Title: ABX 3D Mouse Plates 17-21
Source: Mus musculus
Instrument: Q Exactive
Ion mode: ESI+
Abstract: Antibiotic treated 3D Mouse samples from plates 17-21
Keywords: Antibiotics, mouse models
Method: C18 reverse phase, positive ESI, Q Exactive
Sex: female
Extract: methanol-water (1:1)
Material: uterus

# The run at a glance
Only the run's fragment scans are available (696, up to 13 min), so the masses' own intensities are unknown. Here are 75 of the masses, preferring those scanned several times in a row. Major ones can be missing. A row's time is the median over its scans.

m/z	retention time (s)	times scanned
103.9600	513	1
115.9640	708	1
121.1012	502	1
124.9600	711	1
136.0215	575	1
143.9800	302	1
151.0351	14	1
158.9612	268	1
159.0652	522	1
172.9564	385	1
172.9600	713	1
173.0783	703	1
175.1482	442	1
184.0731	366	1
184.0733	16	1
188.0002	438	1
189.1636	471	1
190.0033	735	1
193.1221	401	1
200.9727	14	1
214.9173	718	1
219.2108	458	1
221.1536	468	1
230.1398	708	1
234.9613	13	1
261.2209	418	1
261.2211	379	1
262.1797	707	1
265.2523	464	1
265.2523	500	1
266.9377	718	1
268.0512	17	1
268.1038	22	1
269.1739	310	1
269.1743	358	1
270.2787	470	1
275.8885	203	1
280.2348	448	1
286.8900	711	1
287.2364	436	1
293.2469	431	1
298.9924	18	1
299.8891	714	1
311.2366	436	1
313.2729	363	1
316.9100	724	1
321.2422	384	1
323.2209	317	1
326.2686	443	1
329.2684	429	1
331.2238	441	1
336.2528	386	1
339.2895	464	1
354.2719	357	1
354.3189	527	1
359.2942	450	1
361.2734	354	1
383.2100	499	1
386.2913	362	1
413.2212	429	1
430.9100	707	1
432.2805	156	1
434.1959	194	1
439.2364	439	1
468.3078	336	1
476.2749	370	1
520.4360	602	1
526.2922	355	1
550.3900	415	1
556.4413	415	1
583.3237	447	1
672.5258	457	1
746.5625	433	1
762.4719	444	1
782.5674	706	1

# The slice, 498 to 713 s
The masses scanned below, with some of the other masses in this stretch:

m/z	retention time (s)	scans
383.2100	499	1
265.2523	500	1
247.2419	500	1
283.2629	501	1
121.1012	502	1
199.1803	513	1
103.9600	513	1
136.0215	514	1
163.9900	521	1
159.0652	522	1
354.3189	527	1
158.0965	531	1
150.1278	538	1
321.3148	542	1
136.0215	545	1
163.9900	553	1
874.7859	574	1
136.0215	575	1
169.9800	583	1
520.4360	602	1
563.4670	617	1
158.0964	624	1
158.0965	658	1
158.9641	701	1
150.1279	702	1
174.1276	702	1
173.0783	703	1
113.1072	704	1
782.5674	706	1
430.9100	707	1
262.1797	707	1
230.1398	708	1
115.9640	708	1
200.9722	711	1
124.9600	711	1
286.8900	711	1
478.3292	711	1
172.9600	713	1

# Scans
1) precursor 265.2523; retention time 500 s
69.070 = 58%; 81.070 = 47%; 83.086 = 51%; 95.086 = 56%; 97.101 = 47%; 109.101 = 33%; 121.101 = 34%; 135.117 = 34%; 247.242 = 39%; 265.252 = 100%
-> FA 18:1, C18H34O2, [M+H-H2O]+ (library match). Compound class: fatty acid.
Peak formulas, by exact mass: m/z 69.070 C5H9+ | m/z 81.070 C6H9+ | m/z 83.086 C6H11+ | m/z 95.086 C7H11+ | m/z 97.101 C7H13+ | m/z 109.101 C8H13+ | m/z 121.101 C9H13+ | m/z 135.117 C10H15+ | m/z 247.242 C18H31+ loss of H2O | m/z 265.252 C18H33O+ precursor

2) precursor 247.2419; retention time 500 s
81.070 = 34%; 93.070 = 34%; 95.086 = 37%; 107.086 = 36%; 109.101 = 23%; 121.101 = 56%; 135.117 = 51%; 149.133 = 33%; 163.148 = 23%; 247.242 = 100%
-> Comes out with scan 1, and the two masses fit one molecule, C18H34O2, as [M+H-H2O]+ there and [M+H-2H2O]+ here. The ion is then C18H31+.
Peak formulas, by exact mass: m/z 81.070 C6H9+ | m/z 93.070 C7H9+ | m/z 95.086 C7H11+ | m/z 107.086 C8H11+ | m/z 109.101 C8H13+ | m/z 121.101 C9H13+ | m/z 135.117 C10H15+ | m/z 149.133 C11H17+ loss of C7H14 | m/z 163.148 C12H19+ loss of C6H12 | m/z 247.242 C18H31+ precursor

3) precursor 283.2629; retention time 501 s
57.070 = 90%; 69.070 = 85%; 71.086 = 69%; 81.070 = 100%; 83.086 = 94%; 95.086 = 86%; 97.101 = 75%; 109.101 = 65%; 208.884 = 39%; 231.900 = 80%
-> Ion formula C18H35O2+; adduct and structure open. (p = 1.00).
Peak formulas, by exact mass: m/z 57.070 C4H9+ | m/z 69.070 C5H9+ | m/z 71.086 C5H11+ | m/z 81.070 C6H9+ | m/z 83.086 C6H11+ | m/z 95.086 C7H11+ | m/z 97.101 C7H13+ | m/z 109.101 C8H13+

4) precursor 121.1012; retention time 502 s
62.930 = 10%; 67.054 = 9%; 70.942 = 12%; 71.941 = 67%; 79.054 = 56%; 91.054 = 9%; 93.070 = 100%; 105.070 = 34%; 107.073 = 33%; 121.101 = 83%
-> Ion formula C9H13+; adduct and structure open. (p = 1.00).
Peak formulas, by exact mass: m/z 67.054 C5H7+ loss of C4H6 | m/z 79.054 C6H7+ loss of C3H6 | m/z 91.054 C7H7+ loss of C2H6 | m/z 93.070 C7H9+ loss of C2H4 | m/z 105.070 C8H9+ loss of CH4 | m/z 121.101 C9H13+ precursor

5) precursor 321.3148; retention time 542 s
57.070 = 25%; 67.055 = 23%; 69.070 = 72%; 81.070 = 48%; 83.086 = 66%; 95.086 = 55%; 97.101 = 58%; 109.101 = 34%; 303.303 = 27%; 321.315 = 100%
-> Ion formula C22H41O+; adduct and structure open. (p = 1.00). Likely class: Fatty Acyls.
Peak formulas, by exact mass: m/z 57.070 C4H9+ | m/z 67.055 C5H7+ | m/z 69.070 C5H9+ | m/z 81.070 C6H9+ | m/z 83.086 C6H11+ | m/z 95.086 C7H11+ | m/z 97.101 C7H13+ | m/z 109.101 C8H13+ | m/z 321.315 C22H41O+ precursor

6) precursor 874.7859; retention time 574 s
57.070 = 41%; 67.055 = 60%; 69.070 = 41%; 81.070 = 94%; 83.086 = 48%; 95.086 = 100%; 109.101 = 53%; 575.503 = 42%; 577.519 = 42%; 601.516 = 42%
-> [M+NH4]+ of TG 52:3, C55H100O6 (rule-based lipid annotation).
Peak formulas, by exact mass: m/z 57.070 C4H9+ | m/z 67.055 C5H7+ | m/z 69.070 C5H9+ | m/z 81.070 C6H9+ | m/z 83.086 C6H11+ | m/z 95.086 C7H11+ | m/z 109.101 C8H13+ | m/z 575.503 C37H67O4+ | m/z 577.519 C37H69O4+

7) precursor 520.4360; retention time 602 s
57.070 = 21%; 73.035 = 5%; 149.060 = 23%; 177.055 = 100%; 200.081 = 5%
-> Ion formula C32H58NO4+; adduct and structure open. (p = 0.94).
Candidates for C32H54O4 [M+NH4]+, with the chance of each: Docosyl trans-ferulate, CCCCCCCCCCCCCCCCCCCCCCOC(=O)C=Cc1ccc(O)c(OC)c1: 0.28 | not listed: 0.72
Peak formulas, by exact mass: m/z 57.070 C4H9+ | m/z 149.060 C9H9O2+ | m/z 177.055 C10H9O3+

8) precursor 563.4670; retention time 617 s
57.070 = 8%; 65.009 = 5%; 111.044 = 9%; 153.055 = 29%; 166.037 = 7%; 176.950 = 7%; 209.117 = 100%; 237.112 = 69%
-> Ion formula C35H63O5+; adduct and structure open. (p = 0.98).
Peak formulas, by exact mass: m/z 57.070 C4H9+ | m/z 111.044 C6H7O2+ | m/z 153.055 C8H9O3+ | m/z 209.117 C12H17O3+ | m/z 237.112 C13H17O4+

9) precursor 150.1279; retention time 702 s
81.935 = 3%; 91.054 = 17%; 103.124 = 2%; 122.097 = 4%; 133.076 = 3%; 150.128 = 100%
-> Ion formula C10H16N+; adduct and structure open. (p = 1.00).
Peak formulas, by exact mass: m/z 91.054 C7H7+ loss of C3H9N | m/z 122.097 C8H12N+ loss of C2H4 | m/z 150.128 C10H16N+ precursor

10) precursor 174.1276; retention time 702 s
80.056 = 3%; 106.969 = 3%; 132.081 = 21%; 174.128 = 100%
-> Likely formula C12H15N ([M+H]+, ion C12H16N+). (p = 0.95).
Peak formulas, by exact mass: m/z 132.081 C9H10N+ loss of C3H6 | m/z 174.128 C12H16N+ precursor

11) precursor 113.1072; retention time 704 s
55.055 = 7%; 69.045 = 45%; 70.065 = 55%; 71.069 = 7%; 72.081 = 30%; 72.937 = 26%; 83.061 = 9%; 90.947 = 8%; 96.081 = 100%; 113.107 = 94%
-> Ion formula C6H13N2+; adduct and structure open. (p = 1.00).
Peak formulas, by exact mass: m/z 55.055 C4H7+ loss of C2H6N2 | m/z 69.045 C3H5N2+ loss of C3H8 | m/z 70.065 C4H8N+ loss of C2H5N | m/z 72.081 C4H10N+ loss of C2H3N | m/z 83.061 C4H7N2+ loss of C2H6 | m/z 96.081 C6H10N+ loss of NH3 | m/z 113.107 C6H13N2+ precursor

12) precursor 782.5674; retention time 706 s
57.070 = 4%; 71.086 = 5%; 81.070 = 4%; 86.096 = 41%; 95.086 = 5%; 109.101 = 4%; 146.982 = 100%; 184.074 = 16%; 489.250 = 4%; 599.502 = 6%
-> Best ion formula, uncertain: C42H82NNaO8P+. (p = 0.51). Likely class: Glycerophospholipids.
Peak formulas, by exact mass: m/z 71.086 C5H11+ | m/z 81.070 C6H9+ | m/z 86.096 C5H12N+ | m/z 95.086 C7H11+ | m/z 146.982 C2H5NaO4P+

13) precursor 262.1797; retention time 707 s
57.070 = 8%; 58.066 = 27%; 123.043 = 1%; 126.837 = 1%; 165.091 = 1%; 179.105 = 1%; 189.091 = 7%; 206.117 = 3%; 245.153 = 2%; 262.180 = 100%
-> Ion formula C16H24NO2+; adduct and structure open. (p = 1.00).
Peak formulas, by exact mass: m/z 57.070 C4H9+ | m/z 58.066 C3H8N+ | m/z 123.043 C7H7O2+ | m/z 165.091 C10H13O2+ loss of C6H11N | m/z 189.091 C12H13O2+ loss of C4H11N | m/z 206.117 C12H16NO2+ loss of C4H8 | m/z 245.153 C16H21O2+ loss of NH3 | m/z 262.180 C16H24NO2+ precursor

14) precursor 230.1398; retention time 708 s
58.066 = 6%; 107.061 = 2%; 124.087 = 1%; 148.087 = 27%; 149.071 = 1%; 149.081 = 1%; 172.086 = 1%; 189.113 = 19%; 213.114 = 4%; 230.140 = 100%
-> Ion formula C12H16N5+; adduct and structure open. (p = 1.00). Likely class: Diazines.
Peak formulas, by exact mass: m/z 58.066 C3H8N+ | m/z 107.061 C6H7N2+ | m/z 124.087 C6H10N3+ | m/z 148.087 C8H10N3+ loss of C4H6N2 | m/z 189.113 C10H13N4+ loss of C2H3N | m/z 213.114 C12H13N4+ loss of NH3 | m/z 230.140 C12H16N5+ precursor

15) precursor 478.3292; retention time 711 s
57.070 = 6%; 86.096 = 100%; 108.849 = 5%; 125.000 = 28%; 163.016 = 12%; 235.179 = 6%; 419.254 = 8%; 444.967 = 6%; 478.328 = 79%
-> Ion formula C24H49NO6P+; adduct and structure open. (p = 1.00). Likely class: Glycerophospholipids.
Peak formulas, by exact mass: m/z 57.070 C4H9+ | m/z 86.096 C5H12N+ | m/z 125.000 C2H6O4P+ | m/z 163.016 C5H8O4P+ | m/z 478.328 C24H49NO6P+ precursor

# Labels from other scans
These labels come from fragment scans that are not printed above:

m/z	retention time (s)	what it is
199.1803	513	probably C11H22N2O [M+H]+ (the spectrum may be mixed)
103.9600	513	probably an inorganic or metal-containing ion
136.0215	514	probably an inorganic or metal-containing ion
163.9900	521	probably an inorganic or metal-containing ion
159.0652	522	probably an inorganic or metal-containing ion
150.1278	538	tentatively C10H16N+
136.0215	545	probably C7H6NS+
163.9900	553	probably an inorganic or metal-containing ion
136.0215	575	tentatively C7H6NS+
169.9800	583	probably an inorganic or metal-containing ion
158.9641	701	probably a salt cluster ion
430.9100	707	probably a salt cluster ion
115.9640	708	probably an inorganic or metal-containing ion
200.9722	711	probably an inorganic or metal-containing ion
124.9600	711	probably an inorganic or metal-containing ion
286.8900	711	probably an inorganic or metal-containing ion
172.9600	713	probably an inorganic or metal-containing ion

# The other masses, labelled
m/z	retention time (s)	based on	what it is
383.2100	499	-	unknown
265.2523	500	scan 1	putatively FA 18:1, C18H34O2 [M+H-H2O]+
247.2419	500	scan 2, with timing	probably [M+H-2H2O]+ of the molecule that gives 265.2523 (putatively FA 18:1)
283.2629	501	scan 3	C18H35O2+
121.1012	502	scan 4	C9H13+
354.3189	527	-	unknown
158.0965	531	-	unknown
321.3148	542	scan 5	C22H41O+
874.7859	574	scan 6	TG 52:3, C55H100O6 [M+NH4]+
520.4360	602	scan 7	C32H58NO4+
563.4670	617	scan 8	C35H63O5+
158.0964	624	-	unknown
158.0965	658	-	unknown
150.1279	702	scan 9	C10H16N+
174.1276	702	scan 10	probably C12H15N [M+H]+
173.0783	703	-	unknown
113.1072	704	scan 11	C6H13N2+
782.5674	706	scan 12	tentatively C42H82NNaO8P+
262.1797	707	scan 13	C16H24NO2+
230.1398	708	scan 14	C12H16N5+
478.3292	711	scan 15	C24H49NO6P+

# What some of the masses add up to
- At 500 s, 2 masses probably come from one molecule, putatively FA 18:1 (C18H34O2): 265.2523 [M+H-H2O]+ and 247.2419 [M+H-2H2O]+.